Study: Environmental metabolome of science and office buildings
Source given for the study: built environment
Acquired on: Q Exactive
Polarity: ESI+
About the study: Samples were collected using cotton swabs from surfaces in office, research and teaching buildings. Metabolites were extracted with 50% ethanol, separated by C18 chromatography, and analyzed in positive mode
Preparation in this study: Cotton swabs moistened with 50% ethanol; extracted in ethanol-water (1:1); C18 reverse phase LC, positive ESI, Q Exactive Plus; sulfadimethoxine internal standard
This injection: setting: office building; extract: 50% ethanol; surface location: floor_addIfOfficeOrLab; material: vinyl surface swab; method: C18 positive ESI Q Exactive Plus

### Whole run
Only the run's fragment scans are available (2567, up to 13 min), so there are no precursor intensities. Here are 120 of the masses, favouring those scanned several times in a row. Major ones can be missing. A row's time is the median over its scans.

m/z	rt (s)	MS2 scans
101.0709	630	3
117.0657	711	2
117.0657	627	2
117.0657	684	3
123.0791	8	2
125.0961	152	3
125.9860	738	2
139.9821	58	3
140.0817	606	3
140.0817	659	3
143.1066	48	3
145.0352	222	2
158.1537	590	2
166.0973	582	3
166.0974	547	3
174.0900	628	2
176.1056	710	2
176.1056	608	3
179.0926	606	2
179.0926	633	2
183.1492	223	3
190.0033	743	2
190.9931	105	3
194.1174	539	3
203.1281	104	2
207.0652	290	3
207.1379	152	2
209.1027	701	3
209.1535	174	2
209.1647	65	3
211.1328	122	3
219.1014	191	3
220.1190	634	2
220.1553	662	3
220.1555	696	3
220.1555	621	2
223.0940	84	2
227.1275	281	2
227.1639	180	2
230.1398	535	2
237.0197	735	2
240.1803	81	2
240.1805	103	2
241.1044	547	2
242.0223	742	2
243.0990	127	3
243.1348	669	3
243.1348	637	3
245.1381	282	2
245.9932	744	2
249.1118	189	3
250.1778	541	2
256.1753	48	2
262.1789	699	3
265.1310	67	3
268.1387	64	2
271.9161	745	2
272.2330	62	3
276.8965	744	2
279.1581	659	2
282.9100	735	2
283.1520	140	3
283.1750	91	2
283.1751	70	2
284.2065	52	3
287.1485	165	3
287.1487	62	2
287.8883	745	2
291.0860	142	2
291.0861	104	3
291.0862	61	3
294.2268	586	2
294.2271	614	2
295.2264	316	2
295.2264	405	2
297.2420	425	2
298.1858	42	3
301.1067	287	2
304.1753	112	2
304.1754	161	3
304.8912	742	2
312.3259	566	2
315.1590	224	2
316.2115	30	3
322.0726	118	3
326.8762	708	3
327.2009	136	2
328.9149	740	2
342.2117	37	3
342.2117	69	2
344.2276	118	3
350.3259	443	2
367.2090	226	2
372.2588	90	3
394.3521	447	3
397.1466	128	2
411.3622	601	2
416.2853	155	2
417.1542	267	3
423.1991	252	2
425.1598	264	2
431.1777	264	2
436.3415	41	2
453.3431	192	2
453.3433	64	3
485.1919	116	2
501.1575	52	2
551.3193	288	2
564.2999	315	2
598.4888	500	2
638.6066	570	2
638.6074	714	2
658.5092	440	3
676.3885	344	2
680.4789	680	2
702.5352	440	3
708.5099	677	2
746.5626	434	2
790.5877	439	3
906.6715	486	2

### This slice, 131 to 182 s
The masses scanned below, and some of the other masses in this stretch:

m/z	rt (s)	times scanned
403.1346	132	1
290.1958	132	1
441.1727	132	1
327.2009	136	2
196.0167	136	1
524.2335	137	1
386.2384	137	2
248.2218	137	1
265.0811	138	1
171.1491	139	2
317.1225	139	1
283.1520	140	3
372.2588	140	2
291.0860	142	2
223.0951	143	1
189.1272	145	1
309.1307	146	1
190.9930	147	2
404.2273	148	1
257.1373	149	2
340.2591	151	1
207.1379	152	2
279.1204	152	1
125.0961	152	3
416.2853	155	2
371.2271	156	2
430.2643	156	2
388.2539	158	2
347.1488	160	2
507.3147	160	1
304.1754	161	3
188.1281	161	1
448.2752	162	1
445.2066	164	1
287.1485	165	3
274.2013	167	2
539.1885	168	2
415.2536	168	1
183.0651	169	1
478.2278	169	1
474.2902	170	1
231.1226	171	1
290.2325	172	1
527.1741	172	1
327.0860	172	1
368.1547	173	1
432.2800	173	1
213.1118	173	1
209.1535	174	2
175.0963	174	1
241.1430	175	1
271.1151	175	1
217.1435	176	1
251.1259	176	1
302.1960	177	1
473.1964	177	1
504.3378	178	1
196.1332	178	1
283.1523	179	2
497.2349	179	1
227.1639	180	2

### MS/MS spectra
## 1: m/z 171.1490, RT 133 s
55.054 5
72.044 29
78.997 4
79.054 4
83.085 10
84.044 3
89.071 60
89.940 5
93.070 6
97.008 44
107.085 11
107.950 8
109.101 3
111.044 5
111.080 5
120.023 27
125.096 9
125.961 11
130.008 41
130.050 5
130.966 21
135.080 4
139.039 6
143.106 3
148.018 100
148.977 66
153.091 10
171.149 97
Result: Ion formula probably C9H19N2O+. This scan alone may not settle the call. Much of the strong signal is not assigned to this ion.

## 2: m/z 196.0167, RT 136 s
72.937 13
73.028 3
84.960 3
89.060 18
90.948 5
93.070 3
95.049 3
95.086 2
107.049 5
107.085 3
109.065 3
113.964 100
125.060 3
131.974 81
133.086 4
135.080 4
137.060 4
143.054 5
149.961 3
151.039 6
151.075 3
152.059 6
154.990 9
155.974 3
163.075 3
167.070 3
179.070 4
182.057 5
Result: Reads as iron adduct ion (FeC6H10N3O+). Confidence 0.73.

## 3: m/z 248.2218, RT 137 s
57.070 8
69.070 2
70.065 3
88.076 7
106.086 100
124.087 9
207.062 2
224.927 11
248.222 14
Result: Likely formula C13H29NO3 ([M+H]+, ion C13H30NO3+). Confidence 0.81.

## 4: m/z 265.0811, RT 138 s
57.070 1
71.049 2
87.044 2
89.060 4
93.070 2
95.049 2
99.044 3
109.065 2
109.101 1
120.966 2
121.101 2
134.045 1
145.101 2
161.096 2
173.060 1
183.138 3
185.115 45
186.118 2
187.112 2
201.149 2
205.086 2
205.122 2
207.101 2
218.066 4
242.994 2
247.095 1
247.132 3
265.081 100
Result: Precursor loses HPO3 to 185.115. Tentatively 2-(2-butoxyethoxy)ethyl dihydrogen phosphate, CCCCOCCOCCOP(=O)(O)O (C8H19O6P, [M+Na]+). This ion alone may not settle the call. Confidence 0.68.

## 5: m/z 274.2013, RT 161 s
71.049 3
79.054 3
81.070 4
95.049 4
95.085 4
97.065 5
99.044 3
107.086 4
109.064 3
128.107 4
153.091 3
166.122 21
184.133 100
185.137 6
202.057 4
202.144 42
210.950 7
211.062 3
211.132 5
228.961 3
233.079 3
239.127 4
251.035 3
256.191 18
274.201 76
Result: Composition C14H28NO4+; not identified further. Confidence 0.99.

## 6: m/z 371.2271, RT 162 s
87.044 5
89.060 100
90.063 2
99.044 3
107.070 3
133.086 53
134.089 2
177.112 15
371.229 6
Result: Fragments: 177.112 C8H17O4+, 133.086 C6H13O3+, 89.060 C4H9O2+, 87.044 C4H7O2+. C16H34O9, seen as [M+H]+; assigned to Octaethylene glycol, OCCOCCOCCOCCOCCOCCOCCOCCO. Confidence 0.92.
Ranked candidates for C16H34O9 [M+H]+:
  Octaethylene glycol, OCCOCCOCCOCCOCCOCCOCCOCCO 0.92
  none of these 0.08

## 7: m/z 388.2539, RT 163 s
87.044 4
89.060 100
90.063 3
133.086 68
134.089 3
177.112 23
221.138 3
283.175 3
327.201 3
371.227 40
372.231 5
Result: Comes out with scan 6, and the two masses fit one molecule, C16H34O9, as [M+H]+ there and [M+NH4]+ here. C16H34O9, seen as [M+NH4]+; assigned to Octaethylene glycol, OCCOCCOCCOCCOCCOCCOCCOCCO. Confidence 0.91. Class: Organooxygen compounds.
Ranked candidates for C16H34O9 [M+NH4]+:
  Octaethylene glycol, OCCOCCOCCOCCOCCOCCOCCOCCO 0.91
  none of these 0.09

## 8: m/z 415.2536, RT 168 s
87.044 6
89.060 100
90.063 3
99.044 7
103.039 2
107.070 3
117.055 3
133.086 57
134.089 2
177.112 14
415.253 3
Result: Fragment formulas: 177.112 C8H17O4+, 133.086 C6H13O3+, 107.070 C4H11O3+, 89.060 C4H9O2+, 87.044 C4H7O2+. Level 3: C18H38O10 | [M+H]+ | Nonaethylene glycol or isomer | OCCOCCOCCOCCOCCOCCOCCOCCOCCO

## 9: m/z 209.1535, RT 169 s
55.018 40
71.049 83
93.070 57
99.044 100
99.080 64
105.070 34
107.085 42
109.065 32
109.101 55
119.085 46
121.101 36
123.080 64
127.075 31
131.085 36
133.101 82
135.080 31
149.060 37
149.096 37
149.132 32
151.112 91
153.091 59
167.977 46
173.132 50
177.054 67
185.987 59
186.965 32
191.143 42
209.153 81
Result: Composition C13H21O2+; not identified further. Confidence 1.00.

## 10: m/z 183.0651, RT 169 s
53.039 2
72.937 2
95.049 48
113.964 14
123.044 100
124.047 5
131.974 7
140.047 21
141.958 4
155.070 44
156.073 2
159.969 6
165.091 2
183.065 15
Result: Fragment formulas: 155.070 C8H11O3+, 123.044 C7H7O2+, 95.049 C6H7O+. [M+H]+, C9H10O4, COc1cc(C=O)cc(OC)c1O, Syringaldehyde [level 2]

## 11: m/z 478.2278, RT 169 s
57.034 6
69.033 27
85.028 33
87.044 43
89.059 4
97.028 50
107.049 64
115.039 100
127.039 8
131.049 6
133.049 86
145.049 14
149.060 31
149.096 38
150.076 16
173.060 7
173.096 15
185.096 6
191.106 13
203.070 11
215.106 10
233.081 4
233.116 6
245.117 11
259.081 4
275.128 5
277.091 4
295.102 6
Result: Assigned ions: 133.049 C5H9O4+, 115.039 C5H7O3+. Level 2: C21H32O11 | [M+NH4]+ | CC(CCc1ccc(O)cc1)OC1OC(COC2OCC(O)(CO)C2O)C(O)C(O)C1O No standard was run, so an isomer is possible.

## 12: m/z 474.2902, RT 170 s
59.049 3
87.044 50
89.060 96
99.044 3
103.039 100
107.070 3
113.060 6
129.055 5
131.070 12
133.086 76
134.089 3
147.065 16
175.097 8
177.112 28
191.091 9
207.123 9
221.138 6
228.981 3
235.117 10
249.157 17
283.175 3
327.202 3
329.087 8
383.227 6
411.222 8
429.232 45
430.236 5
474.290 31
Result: Fragment formulas: 133.086 C6H13O3+, 103.039 C4H7O3+, 89.060 C4H9O2+. Likely formula C20H40O11 ([M+NH4]+, ion C20H44NO11+). Confidence 0.96.
Ranked candidates for C20H40O11 [M+NH4]+:
  CCOC(=O)COCCOCCOCCOCCOCCOCCOCCOCCO (in silico) 0.19
  none of these 0.81

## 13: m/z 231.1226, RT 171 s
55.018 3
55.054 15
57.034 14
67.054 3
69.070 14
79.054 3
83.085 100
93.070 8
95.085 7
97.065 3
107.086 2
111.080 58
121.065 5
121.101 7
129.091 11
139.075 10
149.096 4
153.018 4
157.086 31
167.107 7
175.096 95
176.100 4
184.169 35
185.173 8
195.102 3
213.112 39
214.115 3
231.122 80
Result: Likely formula C11H18O5 ([M+H]+, ion C11H19O5+). Confidence 0.80.
Ranked candidates for C11H18O5 [M+H]+:
  8-(oxiran-2-ylmethoxy)-8-oxooctanoic acid, O=C(O)CCCCCCC(=O)OCC1CO1 0.23
  none of these 0.77

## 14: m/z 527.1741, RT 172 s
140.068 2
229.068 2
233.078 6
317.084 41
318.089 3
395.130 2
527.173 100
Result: Likely formula C22H32O13 ([M+Na]+, ion C22H32NaO13+). Confidence 0.99. Class: Organooxygen compounds.
Ranked candidates for C22H32O13 [M+Na]+:
  CCC(=O)c1cc(OC)c(OC2OC(COC3OCC(O)(CO)C3O)C(O)C(O)C2O)c(OC)c1 (in silico) 0.15
  COc1cc(C=CCO)cc(OC)c1OC1OC(COC2OCC(O)(CO)C2O)C(O)C(O)C1O 0.04
  CCC(=O)c1cc(OC)c(OC2OC(COC3(O)COCC3(O)CO)C(O)C(O)C2O)c(OC)c1 (in silico) 0.03
  none of these 0.78

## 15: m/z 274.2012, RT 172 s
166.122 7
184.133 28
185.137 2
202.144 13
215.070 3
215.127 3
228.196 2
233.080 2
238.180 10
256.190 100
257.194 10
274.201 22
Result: Composition C14H28NO4+; not identified further. Confidence 0.97.

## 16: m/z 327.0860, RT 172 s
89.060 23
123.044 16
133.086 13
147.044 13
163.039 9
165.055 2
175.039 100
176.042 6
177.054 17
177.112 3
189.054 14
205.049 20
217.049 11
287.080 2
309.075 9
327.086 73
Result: Composition C18H15O6+; not identified further. Confidence 1.00. Class: Flavonoids.

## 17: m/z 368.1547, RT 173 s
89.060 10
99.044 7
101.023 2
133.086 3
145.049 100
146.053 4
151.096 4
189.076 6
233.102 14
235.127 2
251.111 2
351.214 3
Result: Fragment formulas: 233.102 C10H17O6+, 145.049 C6H9O4+, 99.044 C5H7O2+, 89.060 C4H9O2+. Tentatively O=C(O)CCC(=O)OCCOCCOCCOC(=O)CCC(=O)O (C14H22O10, [M+NH4]+). Confidence 0.50. Class: Carboxylic acids and derivatives.
Ranked candidates for C14H22O10 [M+NH4]+:
  O=C(O)CCC(=O)OCCOCCOCCOC(=O)CCC(=O)O 0.50
  none of these 0.50

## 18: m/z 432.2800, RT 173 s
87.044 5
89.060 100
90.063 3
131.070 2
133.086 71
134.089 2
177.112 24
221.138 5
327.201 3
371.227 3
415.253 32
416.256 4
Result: Appears at about the same time as scan 8, and the two masses fit one molecule, C18H38O10, as [M+H]+ there and [M+NH4]+ here. Precursor loses NH3 to 415.253. Fragments: 415.253 C18H39O10+, 133.086 C6H13O3+, 89.060 C4H9O2+. [M+NH4]+ of C18H38O10, probably Nonaethylene glycol, OCCOCCOCCOCCOCCOCCOCCOCCOCCO. Confidence 0.88.
Ranked candidates for C18H38O10 [M+NH4]+:
  Nonaethylene glycol, OCCOCCOCCOCCOCCOCCOCCOCCOCCO 0.88
  none of these 0.12

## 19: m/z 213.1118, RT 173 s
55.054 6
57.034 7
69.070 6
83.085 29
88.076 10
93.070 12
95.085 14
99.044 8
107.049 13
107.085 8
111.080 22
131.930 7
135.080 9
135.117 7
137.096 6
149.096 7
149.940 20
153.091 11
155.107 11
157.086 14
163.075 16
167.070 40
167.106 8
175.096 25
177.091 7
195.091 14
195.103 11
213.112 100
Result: Comes out with scan 13, and the two masses fit one molecule, C11H18O5, as [M+H]+ there and [M+H-H2O]+ here. So this ion is probably C11H17O4+.

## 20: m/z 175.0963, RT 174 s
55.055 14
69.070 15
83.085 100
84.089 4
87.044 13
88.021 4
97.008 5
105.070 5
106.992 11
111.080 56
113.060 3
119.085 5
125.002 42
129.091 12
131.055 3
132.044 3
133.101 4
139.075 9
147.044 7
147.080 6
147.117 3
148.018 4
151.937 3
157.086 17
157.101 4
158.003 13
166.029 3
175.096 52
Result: Likely formula C8H14O4 ([M+H]+, ion C8H15O4+). Confidence 0.92.

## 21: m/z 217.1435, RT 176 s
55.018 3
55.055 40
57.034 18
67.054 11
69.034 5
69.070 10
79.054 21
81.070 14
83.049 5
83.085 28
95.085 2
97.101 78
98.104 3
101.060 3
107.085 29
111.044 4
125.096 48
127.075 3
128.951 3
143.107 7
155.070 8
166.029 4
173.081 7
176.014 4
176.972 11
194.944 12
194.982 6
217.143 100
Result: Composition C11H21O4+; not identified further. Confidence 1.00.

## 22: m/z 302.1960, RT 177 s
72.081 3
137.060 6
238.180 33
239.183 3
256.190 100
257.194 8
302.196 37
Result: Likely formula C15H27NO5 ([M+H]+, ion C15H28NO5+). Confidence 0.95.

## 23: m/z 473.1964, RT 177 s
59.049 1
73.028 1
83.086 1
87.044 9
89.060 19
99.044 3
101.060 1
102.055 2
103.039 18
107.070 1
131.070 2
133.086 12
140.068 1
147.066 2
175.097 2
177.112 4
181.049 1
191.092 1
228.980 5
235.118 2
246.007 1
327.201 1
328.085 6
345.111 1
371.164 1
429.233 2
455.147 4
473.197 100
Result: By mass alone: 133.086 C6H13O3+, 103.039 C4H7O3+, 99.044 C5H7O2+, 89.060 C4H9O2+, 87.044 C4H7O2+. Formula: undetermined. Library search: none.

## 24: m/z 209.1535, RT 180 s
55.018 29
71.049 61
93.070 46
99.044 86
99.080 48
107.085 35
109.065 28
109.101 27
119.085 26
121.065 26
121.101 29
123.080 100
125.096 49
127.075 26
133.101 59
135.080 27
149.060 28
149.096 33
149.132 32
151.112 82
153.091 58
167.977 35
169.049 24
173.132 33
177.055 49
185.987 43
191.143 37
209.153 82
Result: Composition C13H21O2+; not identified further. Confidence 1.00.

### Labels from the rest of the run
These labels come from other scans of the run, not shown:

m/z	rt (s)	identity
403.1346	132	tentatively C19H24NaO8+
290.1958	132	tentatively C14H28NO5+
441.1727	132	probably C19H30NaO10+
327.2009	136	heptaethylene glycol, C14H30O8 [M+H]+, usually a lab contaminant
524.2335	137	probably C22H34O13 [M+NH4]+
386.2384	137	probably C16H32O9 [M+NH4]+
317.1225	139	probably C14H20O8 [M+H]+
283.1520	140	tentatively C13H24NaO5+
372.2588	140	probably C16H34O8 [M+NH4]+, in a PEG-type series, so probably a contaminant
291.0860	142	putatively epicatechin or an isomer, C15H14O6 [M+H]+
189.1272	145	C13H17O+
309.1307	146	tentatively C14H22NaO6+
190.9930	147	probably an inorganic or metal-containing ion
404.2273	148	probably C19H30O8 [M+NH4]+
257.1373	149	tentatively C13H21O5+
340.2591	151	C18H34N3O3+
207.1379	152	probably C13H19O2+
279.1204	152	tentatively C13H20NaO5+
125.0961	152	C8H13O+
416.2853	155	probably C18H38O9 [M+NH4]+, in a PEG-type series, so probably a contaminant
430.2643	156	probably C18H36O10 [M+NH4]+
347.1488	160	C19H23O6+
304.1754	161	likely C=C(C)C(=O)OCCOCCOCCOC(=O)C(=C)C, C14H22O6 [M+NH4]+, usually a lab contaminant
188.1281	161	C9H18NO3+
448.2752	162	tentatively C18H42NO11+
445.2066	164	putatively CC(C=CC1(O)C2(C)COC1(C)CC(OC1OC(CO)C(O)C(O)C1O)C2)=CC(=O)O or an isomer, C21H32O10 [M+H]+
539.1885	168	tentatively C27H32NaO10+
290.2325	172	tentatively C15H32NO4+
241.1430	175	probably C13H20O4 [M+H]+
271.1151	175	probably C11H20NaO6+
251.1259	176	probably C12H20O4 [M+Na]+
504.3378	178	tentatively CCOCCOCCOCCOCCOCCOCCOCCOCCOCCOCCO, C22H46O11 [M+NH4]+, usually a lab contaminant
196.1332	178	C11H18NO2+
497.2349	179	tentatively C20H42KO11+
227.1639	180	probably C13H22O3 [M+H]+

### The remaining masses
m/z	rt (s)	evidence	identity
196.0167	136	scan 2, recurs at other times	probably an iron adduct ion (perhaps background, or a peak's tail)
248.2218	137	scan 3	probably C13H29NO3 [M+H]+
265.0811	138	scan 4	tentatively 2-(2-butoxyethoxy)ethyl dihydrogen phosphate, C8H19O6P [M+Na]+, usually a lab contaminant
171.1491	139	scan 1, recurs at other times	tentatively C9H19N2O+ (the spectrum may be mixed) (perhaps background, or a peak's tail)
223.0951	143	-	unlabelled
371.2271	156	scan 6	Octaethylene glycol, C16H34O9 [M+H]+, usually a lab contaminant
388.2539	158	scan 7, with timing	probably [M+NH4]+ of the molecule that gives 371.2271 (Octaethylene glycol), usually a lab contaminant
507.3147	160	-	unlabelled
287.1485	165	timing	probably [M+H]+ of the molecule that gives 304.1754 (likely C=C(C)C(=O)OCCOCCOCCOC(=O)C(=C)C), usually a lab contaminant
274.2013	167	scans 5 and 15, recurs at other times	C14H28NO4+ (perhaps background, or a peak's tail)
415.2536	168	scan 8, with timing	probably [M+H]+ of the molecule that gives 432.2800 (likely Nonaethylene glycol), usually a lab contaminant
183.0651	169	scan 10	putatively Syringaldehyde, C9H10O4 [M+H]+
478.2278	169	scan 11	putatively CC(CCc1ccc(O)cc1)OC1OC(COC2OCC(O)(CO)C2O)C(O)C(O)C1O or an isomer, C21H32O11 [M+NH4]+
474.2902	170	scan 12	probably C20H40O11 [M+NH4]+
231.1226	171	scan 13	probably C11H18O5 [M+H]+
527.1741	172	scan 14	probably C22H32O13 [M+Na]+
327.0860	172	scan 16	C18H15O6+
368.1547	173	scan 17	tentatively O=C(O)CCC(=O)OCCOCCOCCOC(=O)CCC(=O)O, C14H22O10 [M+NH4]+, usually a lab contaminant
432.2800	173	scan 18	likely Nonaethylene glycol, C18H38O10 [M+NH4]+, usually a lab contaminant
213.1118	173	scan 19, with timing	probably [M+H-H2O]+ of the molecule that gives 231.1226 (C11H18O5)
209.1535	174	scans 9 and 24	C13H21O2+
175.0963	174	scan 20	probably C8H14O4 [M+H]+
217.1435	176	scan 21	C11H21O4+
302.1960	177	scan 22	probably C15H27NO5 [M+H]+
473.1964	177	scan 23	unlabelled
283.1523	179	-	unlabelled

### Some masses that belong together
- At 156 s, 2 masses probably come from one molecule, Octaethylene glycol (C16H34O9), usually a lab contaminant: 371.2271 [M+H]+ and 388.2539 [M+NH4]+.
- At 161 s, 2 masses probably come from one molecule, likely C=C(C)C(=O)OCCOCCOCCOC(=O)C(=C)C (C14H22O6), usually a lab contaminant: 304.1754 [M+NH4]+ and 287.1485 [M+H]+.
- At 171 s, 2 masses probably come from one molecule, C11H18O5: 231.1226 [M+H]+ and 213.1118 [M+H-H2O]+.
- At 173 s, 2 masses probably come from one molecule, likely Nonaethylene glycol (C18H38O10), usually a lab contaminant: 432.2800 [M+NH4]+ and 415.2536 [M+H]+.